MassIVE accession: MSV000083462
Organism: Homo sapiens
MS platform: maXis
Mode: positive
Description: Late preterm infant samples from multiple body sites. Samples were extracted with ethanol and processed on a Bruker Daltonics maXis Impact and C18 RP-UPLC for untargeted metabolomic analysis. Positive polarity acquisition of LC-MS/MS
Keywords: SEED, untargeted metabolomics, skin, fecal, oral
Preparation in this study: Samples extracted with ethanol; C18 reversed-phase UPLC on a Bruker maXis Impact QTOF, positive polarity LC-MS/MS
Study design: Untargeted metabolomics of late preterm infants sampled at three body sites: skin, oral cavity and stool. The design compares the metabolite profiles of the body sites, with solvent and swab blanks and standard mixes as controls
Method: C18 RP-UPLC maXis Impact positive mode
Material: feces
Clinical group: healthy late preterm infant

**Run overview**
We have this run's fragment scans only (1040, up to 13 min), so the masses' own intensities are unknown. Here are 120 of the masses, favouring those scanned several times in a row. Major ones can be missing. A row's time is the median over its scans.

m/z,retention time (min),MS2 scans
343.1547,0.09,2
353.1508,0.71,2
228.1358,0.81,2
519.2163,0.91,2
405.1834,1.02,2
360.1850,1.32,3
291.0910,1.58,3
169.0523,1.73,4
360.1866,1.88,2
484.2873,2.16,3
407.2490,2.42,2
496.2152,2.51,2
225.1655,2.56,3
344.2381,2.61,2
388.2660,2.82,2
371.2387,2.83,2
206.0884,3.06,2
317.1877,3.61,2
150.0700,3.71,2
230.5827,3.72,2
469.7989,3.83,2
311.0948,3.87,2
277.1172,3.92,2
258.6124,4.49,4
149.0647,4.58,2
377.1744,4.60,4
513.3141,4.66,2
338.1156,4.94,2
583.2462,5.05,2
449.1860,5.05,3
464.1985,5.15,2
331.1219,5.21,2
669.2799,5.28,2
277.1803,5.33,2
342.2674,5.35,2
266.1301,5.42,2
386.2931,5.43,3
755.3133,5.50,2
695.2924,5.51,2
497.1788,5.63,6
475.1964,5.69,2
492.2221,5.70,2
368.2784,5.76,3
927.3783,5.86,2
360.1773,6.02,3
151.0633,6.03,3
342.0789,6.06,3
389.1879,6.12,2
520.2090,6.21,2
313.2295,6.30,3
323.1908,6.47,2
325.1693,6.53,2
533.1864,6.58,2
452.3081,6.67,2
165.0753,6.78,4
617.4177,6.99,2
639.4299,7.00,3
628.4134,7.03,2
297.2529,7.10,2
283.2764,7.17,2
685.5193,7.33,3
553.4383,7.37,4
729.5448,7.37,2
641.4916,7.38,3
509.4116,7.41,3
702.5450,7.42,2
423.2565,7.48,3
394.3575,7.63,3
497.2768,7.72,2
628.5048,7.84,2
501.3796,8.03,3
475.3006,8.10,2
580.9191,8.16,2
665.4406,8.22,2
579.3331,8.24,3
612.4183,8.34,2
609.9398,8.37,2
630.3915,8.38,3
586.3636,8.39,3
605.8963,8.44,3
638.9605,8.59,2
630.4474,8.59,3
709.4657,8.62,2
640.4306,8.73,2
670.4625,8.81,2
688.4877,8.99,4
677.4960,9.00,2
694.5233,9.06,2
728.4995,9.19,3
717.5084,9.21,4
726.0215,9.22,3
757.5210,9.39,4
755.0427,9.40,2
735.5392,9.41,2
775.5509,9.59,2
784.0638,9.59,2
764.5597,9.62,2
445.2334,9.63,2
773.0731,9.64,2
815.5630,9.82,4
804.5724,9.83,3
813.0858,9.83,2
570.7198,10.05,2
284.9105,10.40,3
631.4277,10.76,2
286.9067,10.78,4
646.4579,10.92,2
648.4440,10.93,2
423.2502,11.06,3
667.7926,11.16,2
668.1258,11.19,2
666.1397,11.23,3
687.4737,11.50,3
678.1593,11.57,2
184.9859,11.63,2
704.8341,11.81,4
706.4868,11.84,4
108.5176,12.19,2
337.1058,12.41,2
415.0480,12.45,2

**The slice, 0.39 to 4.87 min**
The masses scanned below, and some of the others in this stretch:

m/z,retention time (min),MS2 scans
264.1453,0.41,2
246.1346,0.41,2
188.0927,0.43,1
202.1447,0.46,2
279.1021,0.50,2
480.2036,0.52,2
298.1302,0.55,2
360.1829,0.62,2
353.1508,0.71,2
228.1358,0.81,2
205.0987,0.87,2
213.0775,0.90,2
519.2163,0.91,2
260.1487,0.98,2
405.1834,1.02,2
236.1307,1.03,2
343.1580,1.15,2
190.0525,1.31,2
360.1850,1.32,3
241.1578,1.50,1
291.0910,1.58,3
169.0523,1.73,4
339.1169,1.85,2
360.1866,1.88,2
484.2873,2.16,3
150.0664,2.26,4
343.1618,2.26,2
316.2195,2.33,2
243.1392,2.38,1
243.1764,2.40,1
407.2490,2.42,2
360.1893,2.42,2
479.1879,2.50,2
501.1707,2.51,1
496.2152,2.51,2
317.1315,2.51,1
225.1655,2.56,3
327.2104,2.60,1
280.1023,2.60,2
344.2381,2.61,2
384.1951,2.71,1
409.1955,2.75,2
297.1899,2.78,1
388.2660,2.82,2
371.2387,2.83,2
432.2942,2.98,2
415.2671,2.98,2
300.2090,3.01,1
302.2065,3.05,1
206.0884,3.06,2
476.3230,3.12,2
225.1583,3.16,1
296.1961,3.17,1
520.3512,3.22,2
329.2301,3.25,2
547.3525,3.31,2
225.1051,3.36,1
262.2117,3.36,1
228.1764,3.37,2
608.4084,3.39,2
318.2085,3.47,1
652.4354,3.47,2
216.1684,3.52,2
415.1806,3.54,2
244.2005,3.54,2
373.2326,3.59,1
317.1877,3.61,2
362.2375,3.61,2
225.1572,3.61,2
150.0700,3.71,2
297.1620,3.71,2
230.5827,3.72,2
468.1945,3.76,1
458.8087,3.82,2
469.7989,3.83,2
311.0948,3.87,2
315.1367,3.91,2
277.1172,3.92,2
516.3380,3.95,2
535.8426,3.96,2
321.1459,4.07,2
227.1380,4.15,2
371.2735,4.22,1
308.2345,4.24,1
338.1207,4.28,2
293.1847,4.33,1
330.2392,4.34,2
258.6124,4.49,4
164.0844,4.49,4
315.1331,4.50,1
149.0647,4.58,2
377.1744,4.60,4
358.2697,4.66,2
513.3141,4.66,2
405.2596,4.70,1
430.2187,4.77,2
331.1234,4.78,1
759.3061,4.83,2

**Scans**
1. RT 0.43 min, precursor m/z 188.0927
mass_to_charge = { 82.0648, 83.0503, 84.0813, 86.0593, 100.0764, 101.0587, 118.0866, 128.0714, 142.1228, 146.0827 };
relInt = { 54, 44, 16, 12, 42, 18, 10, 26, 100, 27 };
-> The ion is C8H14NO4+. (p = 1.00).
Peak assignments: m/z 146.0827 C6H12NO3+ (loss of C2H2O); m/z 128.0714 C6H10NO2+ (loss of C2H4O2); m/z 118.0866 C5H12NO2+ (loss of C3H2O2); m/z 101.0587 C5H9O2+ (loss of C3H5NO2); m/z 100.0764 C5H10NO+ (loss of C3H4O3); m/z 86.0593 C4H8NO+; m/z 84.0813 C5H10N+; m/z 83.0503 C5H7O+; m/z 82.0648 C5H8N+

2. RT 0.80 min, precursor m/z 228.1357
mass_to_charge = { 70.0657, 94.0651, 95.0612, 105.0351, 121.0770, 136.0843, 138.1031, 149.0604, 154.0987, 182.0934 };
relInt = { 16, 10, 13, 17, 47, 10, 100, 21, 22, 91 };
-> Tentative composition C10H18N3O3+. (p = 0.88).
Peak assignments: m/z 182.0934 C8H12N3O2+ (loss of C2H6O); m/z 154.0987 C7H12N3O+ (loss of C3H6O2); m/z 149.0604 C9H9O2+; m/z 138.1031 C7H12N3+ (loss of C3H6O3); m/z 121.0770 C7H9N2+; m/z 105.0351 C7H5O+; m/z 95.0612 C5H7N2+; m/z 94.0651 C6H8N+; m/z 70.0657 C4H8N+

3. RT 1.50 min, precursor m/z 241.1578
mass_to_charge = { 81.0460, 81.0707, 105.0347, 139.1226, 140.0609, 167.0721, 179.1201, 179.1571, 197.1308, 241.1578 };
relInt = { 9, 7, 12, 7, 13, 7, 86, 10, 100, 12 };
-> Low-mass fragments fit 81.0707 C6H9+, 81.0460 C4H5N2+. Tentative formulas, best first: C12H21N2O3+ 0.16. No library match.

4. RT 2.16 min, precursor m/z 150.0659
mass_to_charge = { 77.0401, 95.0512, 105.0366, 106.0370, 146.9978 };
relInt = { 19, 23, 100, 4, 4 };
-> C7H8N3O+; most likely C7H7N3O as [M+H]+. No structure assigned. Much of the strong signal is not assigned to this ion.

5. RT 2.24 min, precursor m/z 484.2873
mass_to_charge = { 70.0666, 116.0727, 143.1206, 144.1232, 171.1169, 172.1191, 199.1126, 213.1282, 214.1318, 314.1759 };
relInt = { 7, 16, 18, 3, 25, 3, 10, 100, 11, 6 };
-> Low-mass fragments fit 116.0727 C5H10NO2+, 70.0666 C4H8N+. No formula scored well. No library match.

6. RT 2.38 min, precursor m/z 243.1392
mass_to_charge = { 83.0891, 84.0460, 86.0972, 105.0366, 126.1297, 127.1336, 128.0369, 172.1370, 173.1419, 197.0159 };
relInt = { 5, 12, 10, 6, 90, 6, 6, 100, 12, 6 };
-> Low-mass fragments fit 126.1297 C8H16N+, 86.0972 C5H12N+. No formula scored well. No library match.

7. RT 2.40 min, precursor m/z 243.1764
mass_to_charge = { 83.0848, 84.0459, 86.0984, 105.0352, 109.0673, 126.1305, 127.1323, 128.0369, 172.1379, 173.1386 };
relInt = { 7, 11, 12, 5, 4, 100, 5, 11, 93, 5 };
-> Low-mass fragments fit 83.0848 C6H11+. No formula scored well. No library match.

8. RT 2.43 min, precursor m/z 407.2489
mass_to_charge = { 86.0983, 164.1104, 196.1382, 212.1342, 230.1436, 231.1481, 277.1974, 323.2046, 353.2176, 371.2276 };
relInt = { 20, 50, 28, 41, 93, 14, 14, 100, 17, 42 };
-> Mass differences fit 2 H2O to 371.2276, 3 H2O to 353.2176. Low-mass fragments fit 86.0983 C5H12N+. Possible markers: 86.0983 (leucine or isoleucine immonium). No formula scored well. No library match.

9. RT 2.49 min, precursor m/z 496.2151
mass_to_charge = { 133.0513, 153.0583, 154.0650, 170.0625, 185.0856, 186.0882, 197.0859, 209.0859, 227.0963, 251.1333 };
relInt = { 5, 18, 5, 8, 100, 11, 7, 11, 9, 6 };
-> Tentative formulas, best first: C28H34NO5S+ 0.16. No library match.

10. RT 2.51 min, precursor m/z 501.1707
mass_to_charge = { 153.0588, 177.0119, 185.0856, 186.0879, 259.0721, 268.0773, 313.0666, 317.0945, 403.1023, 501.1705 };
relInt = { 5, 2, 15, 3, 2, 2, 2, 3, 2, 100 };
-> Tentative formulas, best first: C25H29N2O7S+ 0.12. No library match.

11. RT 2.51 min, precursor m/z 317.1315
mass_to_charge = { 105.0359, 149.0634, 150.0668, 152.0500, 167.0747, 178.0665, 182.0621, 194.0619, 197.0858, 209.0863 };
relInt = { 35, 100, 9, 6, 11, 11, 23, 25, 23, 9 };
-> Tentative formulas, best first: C17H18FN2O3+ 0.54; C17H21N2O2S+ 0.28; C9H25N4O4S2+ 0.18. Top candidate: [M+H]+ of C17H17FN2O3. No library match.

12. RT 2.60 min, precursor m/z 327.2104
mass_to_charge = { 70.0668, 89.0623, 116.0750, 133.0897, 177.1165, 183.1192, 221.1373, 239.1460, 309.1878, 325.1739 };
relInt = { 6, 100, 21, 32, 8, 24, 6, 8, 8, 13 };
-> Low-mass fragments fit 70.0668 C4H8N+. No formula scored well. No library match.

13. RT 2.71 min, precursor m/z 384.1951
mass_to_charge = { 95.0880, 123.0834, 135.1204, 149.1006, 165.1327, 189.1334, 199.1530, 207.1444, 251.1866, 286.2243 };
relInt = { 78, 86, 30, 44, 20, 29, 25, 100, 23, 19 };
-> No formula scored well. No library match.

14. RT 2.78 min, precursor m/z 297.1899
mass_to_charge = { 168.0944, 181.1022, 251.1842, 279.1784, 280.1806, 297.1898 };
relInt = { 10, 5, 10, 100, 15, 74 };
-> Mass differences fit H2O to 279.1784. Tentative formulas, best first: C13H29O7+ 0.58; C17H29O2S+ 0.21. Top candidate: [M+H]+ of C13H28O7. If C13H29O7+: assigned product ions: 279.1784 C13H27O6+, 251.1842 C12H27O5+. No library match.

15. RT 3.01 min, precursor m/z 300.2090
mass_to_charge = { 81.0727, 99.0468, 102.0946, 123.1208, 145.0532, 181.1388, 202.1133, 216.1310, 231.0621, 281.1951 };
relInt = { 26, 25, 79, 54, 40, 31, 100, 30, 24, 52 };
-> No formula scored well. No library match.

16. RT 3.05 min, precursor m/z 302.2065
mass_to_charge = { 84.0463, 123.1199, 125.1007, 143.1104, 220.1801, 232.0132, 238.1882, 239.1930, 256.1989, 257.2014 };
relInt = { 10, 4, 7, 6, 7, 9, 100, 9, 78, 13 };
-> Mass differences fit CH2O2 to 256.1989, CH2O2 + H2O to 238.1882. Low-mass fragments fit 84.0463 C4H6NO+. No formula scored well. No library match.

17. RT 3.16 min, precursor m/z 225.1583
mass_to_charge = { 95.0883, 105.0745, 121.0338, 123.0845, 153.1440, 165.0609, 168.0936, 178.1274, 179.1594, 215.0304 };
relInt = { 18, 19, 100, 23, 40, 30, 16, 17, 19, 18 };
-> No formula scored well. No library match.

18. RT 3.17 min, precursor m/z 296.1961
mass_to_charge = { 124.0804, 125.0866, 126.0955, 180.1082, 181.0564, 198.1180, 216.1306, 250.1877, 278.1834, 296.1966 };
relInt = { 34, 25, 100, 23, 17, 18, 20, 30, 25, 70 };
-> Mass differences fit H2O to 278.1834. No formula scored well. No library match.

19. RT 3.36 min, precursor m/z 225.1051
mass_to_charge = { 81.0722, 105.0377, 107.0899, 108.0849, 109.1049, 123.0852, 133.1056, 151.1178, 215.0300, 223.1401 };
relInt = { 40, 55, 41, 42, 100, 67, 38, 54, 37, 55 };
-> No formula scored well. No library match.

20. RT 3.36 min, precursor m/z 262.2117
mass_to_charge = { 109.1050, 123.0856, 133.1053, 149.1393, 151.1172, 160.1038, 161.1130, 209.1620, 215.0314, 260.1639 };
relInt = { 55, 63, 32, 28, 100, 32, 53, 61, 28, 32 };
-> No formula scored well. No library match.

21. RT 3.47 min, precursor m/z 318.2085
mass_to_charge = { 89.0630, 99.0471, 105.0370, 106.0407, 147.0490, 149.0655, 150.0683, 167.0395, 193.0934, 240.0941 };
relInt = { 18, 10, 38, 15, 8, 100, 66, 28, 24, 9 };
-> The ion is C19H28NO3+. Much of the strong signal is not assigned to this ion.

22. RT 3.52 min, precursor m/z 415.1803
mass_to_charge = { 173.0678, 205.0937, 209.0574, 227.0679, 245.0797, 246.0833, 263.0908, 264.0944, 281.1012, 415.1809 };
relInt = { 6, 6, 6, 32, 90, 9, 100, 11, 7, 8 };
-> Tentative formulas, best first: C21H27N4O3S+ 0.12. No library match.

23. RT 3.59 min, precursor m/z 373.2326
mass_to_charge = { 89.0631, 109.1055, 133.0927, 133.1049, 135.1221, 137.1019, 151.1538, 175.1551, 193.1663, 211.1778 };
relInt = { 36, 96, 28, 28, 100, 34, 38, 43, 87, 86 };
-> Mass differences fit C6H10O5 to 211.1778, C6H12O6 to 193.1663. No formula scored well. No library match.

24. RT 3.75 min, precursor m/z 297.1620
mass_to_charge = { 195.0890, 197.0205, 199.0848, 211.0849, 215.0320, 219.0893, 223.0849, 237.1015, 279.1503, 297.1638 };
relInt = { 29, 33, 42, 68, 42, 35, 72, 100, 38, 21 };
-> C18H21N2O2+; most likely C18H20N2O2 as [M+H]+. No structure assigned. (p = 0.75).
Peak assignments: m/z 297.1638 C18H21N2O2+ precursor; m/z 279.1503 C18H19N2O+ (loss of H2O); m/z 237.1015 C15H13N2O+ (loss of C3H8O); m/z 223.0849 C14H11N2O+ (loss of C4H10O); m/z 211.0849 C13H11N2O+ (loss of C5H10O); m/z 199.0848 C12H11N2O+ (loss of C6H10O)

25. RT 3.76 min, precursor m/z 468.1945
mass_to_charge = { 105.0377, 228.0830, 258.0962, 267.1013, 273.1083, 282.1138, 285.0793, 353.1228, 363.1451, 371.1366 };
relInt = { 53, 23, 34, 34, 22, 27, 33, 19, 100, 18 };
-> Tentative formulas, best first: C25H30N3O4S+ 0.15. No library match.

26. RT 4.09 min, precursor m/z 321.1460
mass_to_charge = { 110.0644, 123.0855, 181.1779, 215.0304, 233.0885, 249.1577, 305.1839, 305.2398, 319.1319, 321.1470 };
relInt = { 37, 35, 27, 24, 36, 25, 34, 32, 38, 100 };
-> Tentative composition C16H26KO4+. Another ion of the same compound would help confirm this. Much of the strong signal is not assigned to this ion.

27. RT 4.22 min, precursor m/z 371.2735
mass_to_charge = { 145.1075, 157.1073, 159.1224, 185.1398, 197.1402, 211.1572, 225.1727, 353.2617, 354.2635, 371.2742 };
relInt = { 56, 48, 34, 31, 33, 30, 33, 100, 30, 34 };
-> Mass differences fit H2O to 353.2617. No formula scored well. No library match.

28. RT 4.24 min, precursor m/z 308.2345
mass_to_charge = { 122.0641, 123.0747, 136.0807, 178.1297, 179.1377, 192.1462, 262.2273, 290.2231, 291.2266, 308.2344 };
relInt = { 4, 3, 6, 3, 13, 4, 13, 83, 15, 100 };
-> Mass differences fit H2O to 290.2231, CH2O2 to 262.2273. Tentative formulas, best first: C17H30N3O2+ 0.37. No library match.

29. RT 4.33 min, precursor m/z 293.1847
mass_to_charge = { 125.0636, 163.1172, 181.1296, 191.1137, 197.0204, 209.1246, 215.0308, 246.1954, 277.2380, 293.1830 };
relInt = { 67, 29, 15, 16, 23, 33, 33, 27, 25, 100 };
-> No formula scored well. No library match.

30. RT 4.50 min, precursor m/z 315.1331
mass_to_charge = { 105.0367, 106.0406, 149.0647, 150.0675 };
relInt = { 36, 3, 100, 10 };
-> Tentative composition C17H19N2O4+. A better scan would help confirm this. Much of the strong signal is not assigned to this ion.

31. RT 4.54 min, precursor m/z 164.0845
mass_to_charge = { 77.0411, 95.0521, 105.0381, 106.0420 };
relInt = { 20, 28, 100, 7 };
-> Tentative formulas, best first: C5H14N3OS+ 0.13. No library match.

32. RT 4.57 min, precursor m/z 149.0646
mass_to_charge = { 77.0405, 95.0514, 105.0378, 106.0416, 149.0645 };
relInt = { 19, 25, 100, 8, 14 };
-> Tentative formulas, best first: C6H13O2S+ 0.13. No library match.

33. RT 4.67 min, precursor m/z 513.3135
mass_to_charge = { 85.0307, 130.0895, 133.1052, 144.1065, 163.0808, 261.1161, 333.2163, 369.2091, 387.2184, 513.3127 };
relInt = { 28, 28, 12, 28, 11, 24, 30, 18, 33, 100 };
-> No formula scored well. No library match.

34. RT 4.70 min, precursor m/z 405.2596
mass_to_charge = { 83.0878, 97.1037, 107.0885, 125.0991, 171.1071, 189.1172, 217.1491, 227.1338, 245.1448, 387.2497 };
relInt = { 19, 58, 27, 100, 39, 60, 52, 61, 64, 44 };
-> Tentative composition C24H37O5+. A better scan would help confirm this. Much of the strong signal is not assigned to this ion.

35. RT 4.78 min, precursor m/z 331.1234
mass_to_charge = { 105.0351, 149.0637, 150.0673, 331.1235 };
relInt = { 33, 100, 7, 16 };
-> Tentative formulas, best first: C16H19N4O2S+ 0.57. Top candidate: [M+H]+ of C16H18N4O2S. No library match.

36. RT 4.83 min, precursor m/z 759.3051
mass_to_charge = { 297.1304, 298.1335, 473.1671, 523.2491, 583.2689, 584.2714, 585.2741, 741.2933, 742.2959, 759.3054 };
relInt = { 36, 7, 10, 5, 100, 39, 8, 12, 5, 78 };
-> Mass differences fit H2O to 741.2933, C6H8O6 to 583.2689. Tentative formulas, best first: C42H47O13+ 0.40; C33H52NaO18+ 0.09; C43H43N4O9+ 0.08. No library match.

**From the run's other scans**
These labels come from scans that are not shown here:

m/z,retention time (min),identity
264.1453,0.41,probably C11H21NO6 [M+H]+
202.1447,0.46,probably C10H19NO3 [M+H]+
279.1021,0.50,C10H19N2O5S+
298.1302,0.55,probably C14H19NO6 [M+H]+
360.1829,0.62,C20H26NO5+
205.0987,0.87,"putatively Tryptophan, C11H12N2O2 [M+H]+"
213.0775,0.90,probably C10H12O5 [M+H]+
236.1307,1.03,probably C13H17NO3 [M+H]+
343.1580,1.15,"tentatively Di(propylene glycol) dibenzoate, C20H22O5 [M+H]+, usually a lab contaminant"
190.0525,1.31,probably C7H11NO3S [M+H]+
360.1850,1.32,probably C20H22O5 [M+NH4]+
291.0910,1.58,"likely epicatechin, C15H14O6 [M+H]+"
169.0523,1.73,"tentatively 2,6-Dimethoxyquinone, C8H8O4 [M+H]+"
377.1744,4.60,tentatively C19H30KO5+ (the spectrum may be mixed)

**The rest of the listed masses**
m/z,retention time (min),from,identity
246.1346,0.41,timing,probably [M+H-H2O]+ of the molecule that gives 264.1453 (C11H21NO6)
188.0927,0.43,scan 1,C8H14NO4+
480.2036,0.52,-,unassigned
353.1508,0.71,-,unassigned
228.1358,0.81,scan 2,tentatively C10H18N3O3+
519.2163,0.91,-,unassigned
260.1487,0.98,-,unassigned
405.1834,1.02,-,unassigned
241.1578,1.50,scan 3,unassigned
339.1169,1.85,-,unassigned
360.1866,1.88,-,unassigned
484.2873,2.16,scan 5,unassigned
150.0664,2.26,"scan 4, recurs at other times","probably C7H7N3O [M+H]+ (the spectrum may be mixed) (perhaps background, or a peak's tail)"
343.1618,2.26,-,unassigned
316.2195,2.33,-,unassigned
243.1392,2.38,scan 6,unassigned
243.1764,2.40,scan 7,unassigned
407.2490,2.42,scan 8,unassigned
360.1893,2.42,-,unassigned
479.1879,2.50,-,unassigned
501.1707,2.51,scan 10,unassigned
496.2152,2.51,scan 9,unassigned
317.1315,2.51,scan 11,unassigned
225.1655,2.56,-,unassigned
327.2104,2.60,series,"probably a PEG-type polymer or detergent, one of a series 44.026 Da apart in neutral mass"
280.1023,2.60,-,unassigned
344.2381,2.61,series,"probably a PEG-type polymer or detergent, one of a series 44.026 Da apart in neutral mass"
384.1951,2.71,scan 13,unassigned
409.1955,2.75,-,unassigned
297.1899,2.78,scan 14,unassigned
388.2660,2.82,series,"probably a PEG-type polymer or detergent, one of a series 44.026 Da apart in neutral mass"
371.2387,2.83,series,"probably a PEG-type polymer or detergent, one of a series 44.026 Da apart in neutral mass"
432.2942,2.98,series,"probably a PEG-type polymer or detergent, one of a series 44.026 Da apart in neutral mass"
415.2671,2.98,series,"probably a PEG-type polymer or detergent, one of a series 44.026 Da apart in neutral mass"
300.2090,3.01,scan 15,unassigned
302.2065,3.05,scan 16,unassigned
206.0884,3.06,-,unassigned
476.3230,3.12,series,"probably a PEG-type polymer or detergent, one of a series 44.026 Da apart in neutral mass"
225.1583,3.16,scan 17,unassigned
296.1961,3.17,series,"probably a PEG-type polymer or detergent, one of a series 44.026 Da apart in neutral mass"
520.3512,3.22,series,"probably a PEG-type polymer or detergent, one of a series 44.026 Da apart in neutral mass"
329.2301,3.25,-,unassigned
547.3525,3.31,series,"probably a PEG-type polymer or detergent, one of a series 44.026 Da apart in neutral mass"
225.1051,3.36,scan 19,unassigned
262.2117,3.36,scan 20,unassigned
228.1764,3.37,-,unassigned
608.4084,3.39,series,"probably a PEG-type polymer or detergent, one of a series 44.026 Da apart in neutral mass"
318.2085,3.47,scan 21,"probably C19H28NO3+ (the spectrum may be mixed), in a PEG-type series, so probably a contaminant"
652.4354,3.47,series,"probably a PEG-type polymer or detergent, one of a series 44.026 Da apart in neutral mass"
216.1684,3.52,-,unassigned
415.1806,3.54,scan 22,unassigned
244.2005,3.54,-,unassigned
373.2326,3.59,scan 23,unassigned
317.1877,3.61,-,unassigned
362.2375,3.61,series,"probably a PEG-type polymer or detergent, one of a series 44.026 Da apart in neutral mass"
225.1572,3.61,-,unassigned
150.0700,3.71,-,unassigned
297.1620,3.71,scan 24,probably C18H20N2O2 [M+H]+
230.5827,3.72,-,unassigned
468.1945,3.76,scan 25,unassigned
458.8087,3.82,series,"probably a PEG-type polymer or detergent, one of a series 44.026 Da apart in neutral mass"
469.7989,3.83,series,"probably a PEG-type polymer or detergent, one of a series 44.026 Da apart in neutral mass"
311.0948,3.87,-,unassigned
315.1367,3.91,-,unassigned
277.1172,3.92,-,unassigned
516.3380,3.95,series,"probably a PEG-type polymer or detergent, one of a series 44.026 Da apart in neutral mass"
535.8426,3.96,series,"probably a PEG-type polymer or detergent, one of a series 44.026 Da apart in neutral mass"
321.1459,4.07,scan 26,tentatively C16H26KO4+ (the spectrum may be mixed)
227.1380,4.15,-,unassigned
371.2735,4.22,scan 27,unassigned
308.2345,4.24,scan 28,unassigned
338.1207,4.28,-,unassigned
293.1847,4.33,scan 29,unassigned
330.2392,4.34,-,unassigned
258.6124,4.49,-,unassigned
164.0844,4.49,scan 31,unassigned
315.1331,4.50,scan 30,tentatively C17H19N2O4+ (the spectrum may be mixed)
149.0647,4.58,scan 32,unassigned
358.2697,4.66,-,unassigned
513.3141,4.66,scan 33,unassigned
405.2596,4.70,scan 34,tentatively C24H37O5+ (the spectrum may be mixed)
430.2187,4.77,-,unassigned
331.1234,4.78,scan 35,unassigned
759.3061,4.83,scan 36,unassigned

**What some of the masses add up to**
- At 0.41 min, 2 masses probably come from one molecule, C11H21NO6: 264.1453 [M+H]+ and 246.1346 [M+H-H2O]+.